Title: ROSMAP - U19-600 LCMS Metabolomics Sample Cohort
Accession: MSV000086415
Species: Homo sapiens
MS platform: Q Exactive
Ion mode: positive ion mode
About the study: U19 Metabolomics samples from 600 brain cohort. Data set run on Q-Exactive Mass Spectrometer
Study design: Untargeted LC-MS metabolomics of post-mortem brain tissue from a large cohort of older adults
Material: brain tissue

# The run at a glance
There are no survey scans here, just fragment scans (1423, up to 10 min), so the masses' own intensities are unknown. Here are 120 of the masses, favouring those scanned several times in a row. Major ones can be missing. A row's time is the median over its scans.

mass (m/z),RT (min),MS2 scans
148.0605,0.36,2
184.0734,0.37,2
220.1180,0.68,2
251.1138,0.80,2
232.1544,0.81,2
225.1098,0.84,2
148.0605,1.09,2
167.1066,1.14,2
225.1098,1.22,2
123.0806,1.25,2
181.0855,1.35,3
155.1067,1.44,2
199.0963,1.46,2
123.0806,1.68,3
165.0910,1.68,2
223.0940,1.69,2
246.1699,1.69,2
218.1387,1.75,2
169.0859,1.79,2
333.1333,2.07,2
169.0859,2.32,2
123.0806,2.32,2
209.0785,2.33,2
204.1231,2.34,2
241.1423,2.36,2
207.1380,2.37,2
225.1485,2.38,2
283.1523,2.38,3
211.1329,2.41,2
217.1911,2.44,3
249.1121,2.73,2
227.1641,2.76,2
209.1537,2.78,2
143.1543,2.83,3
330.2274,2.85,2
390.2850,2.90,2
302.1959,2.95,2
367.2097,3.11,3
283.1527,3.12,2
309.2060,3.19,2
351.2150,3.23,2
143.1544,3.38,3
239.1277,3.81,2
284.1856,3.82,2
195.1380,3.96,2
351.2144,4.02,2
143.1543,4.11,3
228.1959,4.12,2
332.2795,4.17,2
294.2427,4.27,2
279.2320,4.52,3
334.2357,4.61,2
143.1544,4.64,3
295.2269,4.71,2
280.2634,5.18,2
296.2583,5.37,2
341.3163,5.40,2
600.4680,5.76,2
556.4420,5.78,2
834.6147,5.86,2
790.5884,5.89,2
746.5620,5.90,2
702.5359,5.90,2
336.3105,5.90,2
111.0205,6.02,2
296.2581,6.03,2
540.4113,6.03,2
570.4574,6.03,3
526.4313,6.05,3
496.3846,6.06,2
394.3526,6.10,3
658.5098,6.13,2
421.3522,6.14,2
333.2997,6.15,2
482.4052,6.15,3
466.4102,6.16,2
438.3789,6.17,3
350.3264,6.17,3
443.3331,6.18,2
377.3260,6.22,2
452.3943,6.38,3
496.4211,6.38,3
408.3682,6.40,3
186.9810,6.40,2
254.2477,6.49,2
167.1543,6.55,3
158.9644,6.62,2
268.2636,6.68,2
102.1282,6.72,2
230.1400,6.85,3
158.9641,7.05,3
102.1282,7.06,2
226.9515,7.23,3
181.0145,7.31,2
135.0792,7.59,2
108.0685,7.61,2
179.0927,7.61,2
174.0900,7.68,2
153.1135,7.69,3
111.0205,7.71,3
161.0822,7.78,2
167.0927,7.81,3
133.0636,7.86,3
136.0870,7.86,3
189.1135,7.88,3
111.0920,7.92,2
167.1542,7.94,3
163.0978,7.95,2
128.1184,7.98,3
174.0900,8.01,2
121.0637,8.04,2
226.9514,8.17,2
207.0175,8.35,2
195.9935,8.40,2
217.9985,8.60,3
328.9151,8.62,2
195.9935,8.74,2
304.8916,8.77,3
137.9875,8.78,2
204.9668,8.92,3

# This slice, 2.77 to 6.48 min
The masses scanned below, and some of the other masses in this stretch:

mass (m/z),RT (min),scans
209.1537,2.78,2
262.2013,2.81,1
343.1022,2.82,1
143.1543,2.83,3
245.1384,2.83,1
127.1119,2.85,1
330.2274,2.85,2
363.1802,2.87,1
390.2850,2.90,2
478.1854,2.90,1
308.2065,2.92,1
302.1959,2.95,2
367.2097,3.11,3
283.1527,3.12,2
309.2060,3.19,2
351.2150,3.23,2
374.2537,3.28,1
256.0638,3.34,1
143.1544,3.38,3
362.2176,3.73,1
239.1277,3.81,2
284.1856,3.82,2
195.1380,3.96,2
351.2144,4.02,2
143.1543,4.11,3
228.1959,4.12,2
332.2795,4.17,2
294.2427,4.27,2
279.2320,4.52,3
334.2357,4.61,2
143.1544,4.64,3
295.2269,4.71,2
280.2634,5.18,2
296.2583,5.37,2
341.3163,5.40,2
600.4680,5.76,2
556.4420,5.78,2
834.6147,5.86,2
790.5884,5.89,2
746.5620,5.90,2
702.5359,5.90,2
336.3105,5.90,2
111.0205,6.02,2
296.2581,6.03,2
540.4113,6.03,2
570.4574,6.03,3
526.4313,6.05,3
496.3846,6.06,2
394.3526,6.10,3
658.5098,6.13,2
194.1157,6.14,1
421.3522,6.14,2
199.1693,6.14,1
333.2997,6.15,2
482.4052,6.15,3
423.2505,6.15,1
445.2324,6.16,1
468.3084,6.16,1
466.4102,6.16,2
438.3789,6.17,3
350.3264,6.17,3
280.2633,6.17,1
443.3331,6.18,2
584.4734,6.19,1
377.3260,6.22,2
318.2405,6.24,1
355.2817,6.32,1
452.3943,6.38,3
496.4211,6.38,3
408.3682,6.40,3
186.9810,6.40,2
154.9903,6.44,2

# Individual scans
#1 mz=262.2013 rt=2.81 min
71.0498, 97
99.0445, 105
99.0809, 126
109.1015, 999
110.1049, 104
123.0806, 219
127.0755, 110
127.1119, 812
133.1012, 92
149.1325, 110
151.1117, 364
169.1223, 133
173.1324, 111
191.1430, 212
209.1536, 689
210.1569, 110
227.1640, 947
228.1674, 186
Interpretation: C13H28NO4+; most likely C13H24O4 as [M+NH4]+. No structure assigned. Confidence 0.99.
Candidates for C13H24O4 [M+NH4]+, with the chance of each:
CC(=O)CCC(O)C1(C)CCC(C(C)(C)O)O1: 11%
something else: 89%

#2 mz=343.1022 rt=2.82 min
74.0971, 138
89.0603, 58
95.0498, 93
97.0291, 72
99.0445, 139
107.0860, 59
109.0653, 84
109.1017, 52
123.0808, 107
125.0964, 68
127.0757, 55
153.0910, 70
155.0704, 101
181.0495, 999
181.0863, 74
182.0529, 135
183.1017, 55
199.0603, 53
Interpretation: C15H19O9+; most likely C15H18O9 as [M+H]+. No structure assigned. Confidence 0.80.

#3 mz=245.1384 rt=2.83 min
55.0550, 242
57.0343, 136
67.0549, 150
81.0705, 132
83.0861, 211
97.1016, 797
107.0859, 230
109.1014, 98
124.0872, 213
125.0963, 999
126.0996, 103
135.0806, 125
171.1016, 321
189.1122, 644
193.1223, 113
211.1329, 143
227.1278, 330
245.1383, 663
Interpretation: Ion formula C12H21O5+; adduct and structure open. Confidence 0.99.

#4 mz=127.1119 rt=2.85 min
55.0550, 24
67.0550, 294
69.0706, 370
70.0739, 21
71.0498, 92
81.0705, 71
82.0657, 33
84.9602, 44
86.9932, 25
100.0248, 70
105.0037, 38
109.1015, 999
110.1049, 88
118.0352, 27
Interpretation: Ion formula C8H15O+; adduct and structure open. Confidence 1.00.
Candidates for C8H14O [M+H]+, with the chance of each:
sulcatone, CC(=O)CCC=C(C)C: 17%
5-Octen-2-one, CCC=CCCC(C)=O: 5%
5-Methyl-5-hepten-2-one, CC=C(C)CCC(C)=O: 5%
something else: 73%

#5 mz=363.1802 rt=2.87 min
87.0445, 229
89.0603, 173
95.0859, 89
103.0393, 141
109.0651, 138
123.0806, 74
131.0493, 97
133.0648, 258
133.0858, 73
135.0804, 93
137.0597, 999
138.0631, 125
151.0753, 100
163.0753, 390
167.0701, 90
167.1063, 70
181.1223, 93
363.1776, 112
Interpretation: Ion formula C20H27O6+; adduct and structure open. This ion alone may not settle the call. Confidence 0.98.

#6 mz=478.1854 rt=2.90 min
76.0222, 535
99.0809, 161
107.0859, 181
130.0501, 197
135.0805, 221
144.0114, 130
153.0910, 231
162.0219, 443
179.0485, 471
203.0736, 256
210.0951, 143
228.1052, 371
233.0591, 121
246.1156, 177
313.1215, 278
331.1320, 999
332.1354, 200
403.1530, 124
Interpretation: C19H32N3O9S+; most likely C19H31N3O9S as [M+H]+. No structure assigned. Confidence 0.98. Likely class: Carboxylic acids and derivatives.
Candidates for C19H31N3O9S [M+H]+, with the chance of each:
CCCCCC(=O)C(CC(=O)O)SCC(NC(=O)CCC(N)C(=O)O)C(=O)NCC(=O)O (in silico): 5%
NC(CCC(=O)NC(CSC1CC(=O)OC1CCCCCO)C(=O)NCC(=O)O)C(=O)O (in silico): 4%
CCCCCC(=O)CC(SCC(NC(=O)CCC(N)C(=O)O)C(=O)NCC(=O)O)C(=O)O (in silico): 3%
something else: 88%

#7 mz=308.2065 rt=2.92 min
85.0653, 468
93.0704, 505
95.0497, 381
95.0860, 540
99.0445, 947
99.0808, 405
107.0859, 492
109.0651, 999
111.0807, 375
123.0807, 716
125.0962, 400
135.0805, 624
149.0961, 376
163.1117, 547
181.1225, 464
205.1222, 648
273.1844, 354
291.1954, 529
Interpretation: Ion formula C14H30NO6+; adduct and structure open. Confidence 0.93.

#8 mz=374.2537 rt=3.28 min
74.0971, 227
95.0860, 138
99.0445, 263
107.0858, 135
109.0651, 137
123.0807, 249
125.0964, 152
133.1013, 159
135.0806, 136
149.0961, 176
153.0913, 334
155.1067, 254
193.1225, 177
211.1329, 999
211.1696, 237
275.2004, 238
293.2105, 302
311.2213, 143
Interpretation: Ion formula C19H36NO6+; adduct and structure open. Confidence 0.93.

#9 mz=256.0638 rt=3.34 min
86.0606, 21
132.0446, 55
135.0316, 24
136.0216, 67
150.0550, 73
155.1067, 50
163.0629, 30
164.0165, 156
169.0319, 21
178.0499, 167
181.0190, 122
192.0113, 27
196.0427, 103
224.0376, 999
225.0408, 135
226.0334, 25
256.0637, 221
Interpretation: C11H14NO4S+; most likely C11H13NO4S as [M+H]+. No structure assigned. Confidence 0.93.

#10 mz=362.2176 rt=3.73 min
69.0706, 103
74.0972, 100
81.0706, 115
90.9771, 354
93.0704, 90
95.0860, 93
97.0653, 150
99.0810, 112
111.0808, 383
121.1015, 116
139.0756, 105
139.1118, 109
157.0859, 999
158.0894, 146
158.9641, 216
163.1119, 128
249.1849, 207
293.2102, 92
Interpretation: C17H32NO7+; most likely C17H28O7 as [M+NH4]+. No structure assigned. Confidence 0.91.
Candidates for C17H28O7 [M+NH4]+, with the chance of each:
Monic acid A, CC(=CC(=O)O)CC1OCC(CC2OC2C(C)C(C)O)C(O)C1O: 28%
something else: 72%

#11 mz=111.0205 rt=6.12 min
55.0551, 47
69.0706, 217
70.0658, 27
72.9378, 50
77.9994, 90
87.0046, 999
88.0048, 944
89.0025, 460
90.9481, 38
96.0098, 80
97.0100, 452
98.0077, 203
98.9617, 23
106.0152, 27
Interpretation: Ion formula probably C2H8O3P+. This scan alone may not settle the call. Much of the strong signal is not assigned to this ion.

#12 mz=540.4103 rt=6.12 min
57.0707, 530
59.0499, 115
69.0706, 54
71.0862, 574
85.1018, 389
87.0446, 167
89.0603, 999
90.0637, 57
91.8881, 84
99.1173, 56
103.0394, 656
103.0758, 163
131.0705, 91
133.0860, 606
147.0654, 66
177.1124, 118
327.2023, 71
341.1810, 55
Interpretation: [M+NH4]+ of C27H54O9; a weak lead is CCCCCCCCCCCCCOCCOCCOCCOCCOCCOCCOCC(=O)O or something close to it. Confidence 0.67. Likely class: Carboxylic acids and derivatives.

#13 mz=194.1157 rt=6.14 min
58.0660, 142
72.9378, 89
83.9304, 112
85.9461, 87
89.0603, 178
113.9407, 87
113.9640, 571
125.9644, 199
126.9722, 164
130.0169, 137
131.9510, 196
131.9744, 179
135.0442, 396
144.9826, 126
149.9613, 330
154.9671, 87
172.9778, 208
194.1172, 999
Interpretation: Reads as inorganic or metal-containing ion. This scan alone may not settle the call. Confidence 0.78.

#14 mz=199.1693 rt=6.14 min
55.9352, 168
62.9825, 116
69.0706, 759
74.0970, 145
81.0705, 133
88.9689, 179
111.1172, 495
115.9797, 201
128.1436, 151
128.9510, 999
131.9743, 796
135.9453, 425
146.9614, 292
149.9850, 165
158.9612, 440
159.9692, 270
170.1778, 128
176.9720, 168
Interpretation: C12H23O2+; most likely C12H22O2 as [M+H]+. No structure assigned. Much of the strong signal is not assigned to this ion.

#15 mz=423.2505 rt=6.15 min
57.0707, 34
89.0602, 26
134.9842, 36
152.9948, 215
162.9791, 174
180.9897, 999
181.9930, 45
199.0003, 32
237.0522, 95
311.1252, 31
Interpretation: Tentatively dibutyl 2-dibutoxyphosphorylbutanedioate, CCCCOC(=O)CC(C(=O)OCCCC)P(=O)(OCCCC)OCCCC (C20H39O7P, [M+H]+). Confidence 0.63. Likely class: Organic phosphonic acids and derivatives.
Candidates for C20H39O7P [M+H]+, with the chance of each:
dibutyl 2-dibutoxyphosphorylbutanedioate, CCCCOC(=O)CC(C(=O)OCCCC)P(=O)(OCCCC)OCCCC: 63%
something else: 37%

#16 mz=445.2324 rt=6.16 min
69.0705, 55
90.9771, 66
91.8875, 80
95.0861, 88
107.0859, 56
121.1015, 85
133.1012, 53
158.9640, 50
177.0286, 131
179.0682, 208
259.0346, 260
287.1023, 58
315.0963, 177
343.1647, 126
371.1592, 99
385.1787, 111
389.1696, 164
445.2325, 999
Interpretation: Elutes with scan 15, and together they fit one molecule, C20H39O7P, as [M+H]+ there and [M+Na]+ here. The ion is then C20H39NaO7P+.
Candidates for C20H39O7P [M+Na]+, with the chance of each:
dibutyl 2-dibutoxyphosphorylbutanedioate, CCCCOC(=O)CC(C(=O)OCCCC)P(=O)(OCCCC)OCCCC: 53%
CC(C)COC(=O)CC(C(=O)OCC(C)C)P(=O)(OCC(C)C)OCC(C)C (in silico): 4%
something else: 43%

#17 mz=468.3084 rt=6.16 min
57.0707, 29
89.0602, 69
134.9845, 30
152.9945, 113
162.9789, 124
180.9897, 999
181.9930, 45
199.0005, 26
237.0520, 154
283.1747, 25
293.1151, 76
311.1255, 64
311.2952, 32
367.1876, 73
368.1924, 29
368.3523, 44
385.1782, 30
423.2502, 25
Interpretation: C22H47NO7P+; most likely C22H43O7P as [M+NH4]+. No structure assigned. Confidence 0.74.

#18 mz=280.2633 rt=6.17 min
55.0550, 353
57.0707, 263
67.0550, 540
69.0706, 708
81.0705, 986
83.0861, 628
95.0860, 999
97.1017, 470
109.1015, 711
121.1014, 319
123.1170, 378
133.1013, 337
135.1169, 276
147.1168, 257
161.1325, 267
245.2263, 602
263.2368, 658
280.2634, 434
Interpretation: Precursor loses NH3 to 263.2368, H2O + NH3 to 245.2263. A weak lead: FA 18:2 amide, C18H33NO, [M+H]+. Confidence 0.66.

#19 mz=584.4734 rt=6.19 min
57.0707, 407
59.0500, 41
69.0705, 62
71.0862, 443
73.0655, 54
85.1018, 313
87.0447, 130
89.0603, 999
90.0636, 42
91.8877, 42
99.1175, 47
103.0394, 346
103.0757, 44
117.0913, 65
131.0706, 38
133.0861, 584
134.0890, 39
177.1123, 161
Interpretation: [M+NH4]+ of C30H62O9; a weak lead is CCCCCCCCCCCCCCOCCOCCOCCOCCOCCOCCOCCOCCO or something close to it. Confidence 0.50. Likely class: Organooxygen compounds.

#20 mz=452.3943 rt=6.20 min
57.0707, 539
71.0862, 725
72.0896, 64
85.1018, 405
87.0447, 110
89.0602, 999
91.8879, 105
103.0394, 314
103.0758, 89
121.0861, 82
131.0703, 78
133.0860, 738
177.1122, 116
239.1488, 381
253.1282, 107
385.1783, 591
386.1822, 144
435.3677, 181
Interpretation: Precursor loses NH3 to 435.3677. [M+NH4]+ of C24H50O6; a weak lead is CCCCCCCCCCCCCCOCCOCCOCCOCCOCCO or something close to it. Confidence 0.57. Likely class: Organooxygen compounds.

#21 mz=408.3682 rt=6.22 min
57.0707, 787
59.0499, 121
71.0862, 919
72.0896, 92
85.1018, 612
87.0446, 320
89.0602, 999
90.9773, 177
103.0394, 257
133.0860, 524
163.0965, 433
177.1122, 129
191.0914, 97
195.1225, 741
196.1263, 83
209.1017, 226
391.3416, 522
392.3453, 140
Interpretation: Precursor loses NH3 to 391.3416. [M+NH4]+ of C22H46O5; a weak lead is 2-[2-[2-(2-tetradecoxyethoxy)ethoxy]ethoxy]ethanol, CCCCCCCCCCCCCCOCCOCCOCCOCCO or something close to it. Confidence 0.52. Likely class: Organooxygen compounds.
Candidates for C22H46O5 [M+NH4]+, with the chance of each:
2-[2-[2-(2-tetradecoxyethoxy)ethoxy]ethoxy]ethanol, CCCCCCCCCCCCCCOCCOCCOCCOCCO: 20%
something else: 80%

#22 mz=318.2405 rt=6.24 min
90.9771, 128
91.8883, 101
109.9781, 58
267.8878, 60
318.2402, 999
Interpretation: Ion formula C18H33NNaO2+; adduct and structure open. This ion alone may not settle the call.

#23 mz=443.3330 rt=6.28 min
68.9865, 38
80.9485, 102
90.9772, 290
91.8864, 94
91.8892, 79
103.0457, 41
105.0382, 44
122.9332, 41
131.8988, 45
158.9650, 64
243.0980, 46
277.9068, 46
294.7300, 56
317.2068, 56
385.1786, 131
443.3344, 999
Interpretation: Ion formula probably C23H48NaO6+. This ion alone may not settle the call.

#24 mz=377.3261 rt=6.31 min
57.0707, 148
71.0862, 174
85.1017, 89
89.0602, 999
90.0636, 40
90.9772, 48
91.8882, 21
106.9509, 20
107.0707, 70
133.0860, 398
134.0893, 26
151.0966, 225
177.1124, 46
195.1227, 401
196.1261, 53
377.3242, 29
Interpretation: [M+H]+ of C21H44O5; a weak lead is 2-[2-[2-(2-tridecoxyethoxy)ethoxy]ethoxy]ethanol, CCCCCCCCCCCCCOCCOCCOCCOCCO or something close to it. Confidence 0.58. Likely class: Organooxygen compounds.

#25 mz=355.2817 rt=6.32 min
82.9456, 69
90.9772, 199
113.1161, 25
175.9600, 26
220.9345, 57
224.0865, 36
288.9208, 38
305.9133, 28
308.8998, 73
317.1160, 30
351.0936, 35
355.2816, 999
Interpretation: Ion formula C19H40NaO4+; adduct and structure open. This ion alone may not settle the call.

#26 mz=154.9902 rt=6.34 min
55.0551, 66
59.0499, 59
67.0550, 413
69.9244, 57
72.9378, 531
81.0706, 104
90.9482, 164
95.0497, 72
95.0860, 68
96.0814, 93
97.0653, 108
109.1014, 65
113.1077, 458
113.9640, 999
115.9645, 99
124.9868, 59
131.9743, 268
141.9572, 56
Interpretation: Probably not a sample metabolite as such: iron adduct ion, FeC4H7N2O+. Confidence 0.94.

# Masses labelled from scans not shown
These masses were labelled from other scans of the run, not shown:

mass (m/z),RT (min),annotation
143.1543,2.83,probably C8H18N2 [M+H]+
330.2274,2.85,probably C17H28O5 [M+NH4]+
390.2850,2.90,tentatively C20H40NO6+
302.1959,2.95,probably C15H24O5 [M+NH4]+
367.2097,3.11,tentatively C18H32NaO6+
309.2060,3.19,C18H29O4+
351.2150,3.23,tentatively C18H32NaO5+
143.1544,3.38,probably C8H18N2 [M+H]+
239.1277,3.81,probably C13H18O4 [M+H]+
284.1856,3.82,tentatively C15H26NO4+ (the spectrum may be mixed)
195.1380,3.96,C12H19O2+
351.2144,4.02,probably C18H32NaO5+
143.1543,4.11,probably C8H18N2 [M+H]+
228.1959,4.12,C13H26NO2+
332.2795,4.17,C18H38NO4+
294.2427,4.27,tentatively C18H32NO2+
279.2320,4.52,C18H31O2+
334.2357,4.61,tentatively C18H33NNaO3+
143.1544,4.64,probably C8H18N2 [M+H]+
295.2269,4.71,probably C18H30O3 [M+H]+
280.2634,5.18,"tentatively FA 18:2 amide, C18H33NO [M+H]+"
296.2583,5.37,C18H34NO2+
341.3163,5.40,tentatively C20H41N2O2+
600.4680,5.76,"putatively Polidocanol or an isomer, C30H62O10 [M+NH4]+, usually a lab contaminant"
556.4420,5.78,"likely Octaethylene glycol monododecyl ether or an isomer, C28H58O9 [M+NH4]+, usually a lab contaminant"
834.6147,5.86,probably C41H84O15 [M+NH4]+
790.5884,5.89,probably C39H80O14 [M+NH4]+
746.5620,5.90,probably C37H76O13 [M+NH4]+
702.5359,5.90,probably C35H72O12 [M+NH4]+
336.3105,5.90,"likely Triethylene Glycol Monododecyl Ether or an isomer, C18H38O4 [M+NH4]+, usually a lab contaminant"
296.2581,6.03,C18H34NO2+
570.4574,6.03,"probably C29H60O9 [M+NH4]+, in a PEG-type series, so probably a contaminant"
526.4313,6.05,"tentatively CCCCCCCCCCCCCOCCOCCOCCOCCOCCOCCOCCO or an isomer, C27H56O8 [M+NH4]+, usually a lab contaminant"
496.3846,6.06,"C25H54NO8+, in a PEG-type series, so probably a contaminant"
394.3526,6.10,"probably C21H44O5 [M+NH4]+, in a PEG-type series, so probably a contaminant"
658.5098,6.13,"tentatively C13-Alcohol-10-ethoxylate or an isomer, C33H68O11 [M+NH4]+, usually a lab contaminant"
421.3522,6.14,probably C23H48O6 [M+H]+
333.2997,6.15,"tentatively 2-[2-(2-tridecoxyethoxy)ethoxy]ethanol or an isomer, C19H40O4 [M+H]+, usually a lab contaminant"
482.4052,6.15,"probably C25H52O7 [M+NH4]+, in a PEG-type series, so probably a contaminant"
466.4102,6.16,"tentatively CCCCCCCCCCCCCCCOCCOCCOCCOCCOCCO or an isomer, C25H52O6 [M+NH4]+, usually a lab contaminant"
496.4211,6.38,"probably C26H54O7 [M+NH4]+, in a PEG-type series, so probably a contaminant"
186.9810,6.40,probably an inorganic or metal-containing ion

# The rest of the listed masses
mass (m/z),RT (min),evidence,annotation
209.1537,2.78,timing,probably [M+H-2H2O]+ of the molecule that gives 262.2013 (C13H24O4)
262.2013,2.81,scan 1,probably C13H24O4 [M+NH4]+
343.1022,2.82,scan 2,probably C15H18O9 [M+H]+
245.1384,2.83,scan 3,C12H21O5+
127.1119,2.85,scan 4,C8H15O+
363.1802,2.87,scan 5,probably C20H27O6+
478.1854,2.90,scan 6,probably C19H31N3O9S [M+H]+
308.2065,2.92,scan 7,C14H30NO6+
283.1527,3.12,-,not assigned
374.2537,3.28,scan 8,C19H36NO6+
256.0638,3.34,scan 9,probably C11H13NO4S [M+H]+
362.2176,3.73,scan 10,probably C17H28O7 [M+NH4]+
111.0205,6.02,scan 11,tentatively C2H8O3P+ (the spectrum may be mixed)
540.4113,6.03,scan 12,"tentatively CCCCCCCCCCCCCOCCOCCOCCOCCOCCOCCOCC(=O)O or an isomer, C27H54O9 [M+NH4]+, usually a lab contaminant"
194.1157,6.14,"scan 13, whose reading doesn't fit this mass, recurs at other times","not assigned (perhaps background, or a peak's tail)"
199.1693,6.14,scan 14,probably C12H22O2 [M+H]+ (the spectrum may be mixed)
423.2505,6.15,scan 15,"tentatively dibutyl 2-dibutoxyphosphorylbutanedioate, C20H39O7P [M+H]+, usually a lab contaminant"
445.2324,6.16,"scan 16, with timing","probably [M+Na]+ of the molecule that gives 423.2505 (tentatively dibutyl 2-dibutoxyphosphorylbutanedioate), usually a lab contaminant"
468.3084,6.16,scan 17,probably C22H43O7P [M+NH4]+
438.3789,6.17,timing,probably [M+NH4]+ of the molecule that gives 421.3522 (C23H48O6)
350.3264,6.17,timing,"probably [M+NH4]+ of the molecule that gives 333.2997 (tentatively 2-[2-(2-tridecoxyethoxy)ethoxy]ethanol or an isomer), usually a lab contaminant"
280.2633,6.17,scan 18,"tentatively FA 18:2 amide, C18H33NO [M+H]+"
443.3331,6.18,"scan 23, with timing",probably [M+Na]+ of the molecule that gives 421.3522 (C23H48O6)
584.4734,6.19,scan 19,"tentatively CCCCCCCCCCCCCCOCCOCCOCCOCCOCCOCCOCCOCCO or an isomer, C30H62O9 [M+NH4]+, usually a lab contaminant"
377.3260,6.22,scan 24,"tentatively 2-[2-[2-(2-tridecoxyethoxy)ethoxy]ethoxy]ethanol or an isomer, C21H44O5 [M+H]+, usually a lab contaminant"
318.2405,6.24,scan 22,probably C18H33NNaO2+
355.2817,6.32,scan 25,probably C19H40NaO4+
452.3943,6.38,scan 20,"tentatively CCCCCCCCCCCCCCOCCOCCOCCOCCOCCO or an isomer, C24H50O6 [M+NH4]+, usually a lab contaminant"
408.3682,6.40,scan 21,"tentatively 2-[2-[2-(2-tetradecoxyethoxy)ethoxy]ethoxy]ethanol or an isomer, C22H46O5 [M+NH4]+, usually a lab contaminant"
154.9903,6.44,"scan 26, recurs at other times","probably an iron adduct ion (perhaps background, or a peak's tail)"

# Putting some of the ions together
- At 2.81 min, 2 masses probably come from one molecule, C13H24O4: 262.2013 [M+NH4]+ and 209.1537 [M+H-2H2O]+.
- At 6.14 min, 3 masses probably come from one molecule, C23H48O6: 421.3522 [M+H]+, 443.3331 [M+Na]+ and 438.3789 [M+NH4]+.
- At 6.15 min, 2 masses probably come from one molecule, tentatively 2-[2-(2-tridecoxyethoxy)ethoxy]ethanol or an isomer (C19H40O4), usually a lab contaminant: 333.2997 [M+H]+ and 350.3264 [M+NH4]+.
- At 6.15 min, 2 masses probably come from one molecule, tentatively dibutyl 2-dibutoxyphosphorylbutanedioate (C20H39O7P), usually a lab contaminant: 423.2505 [M+H]+ and 445.2324 [M+Na]+.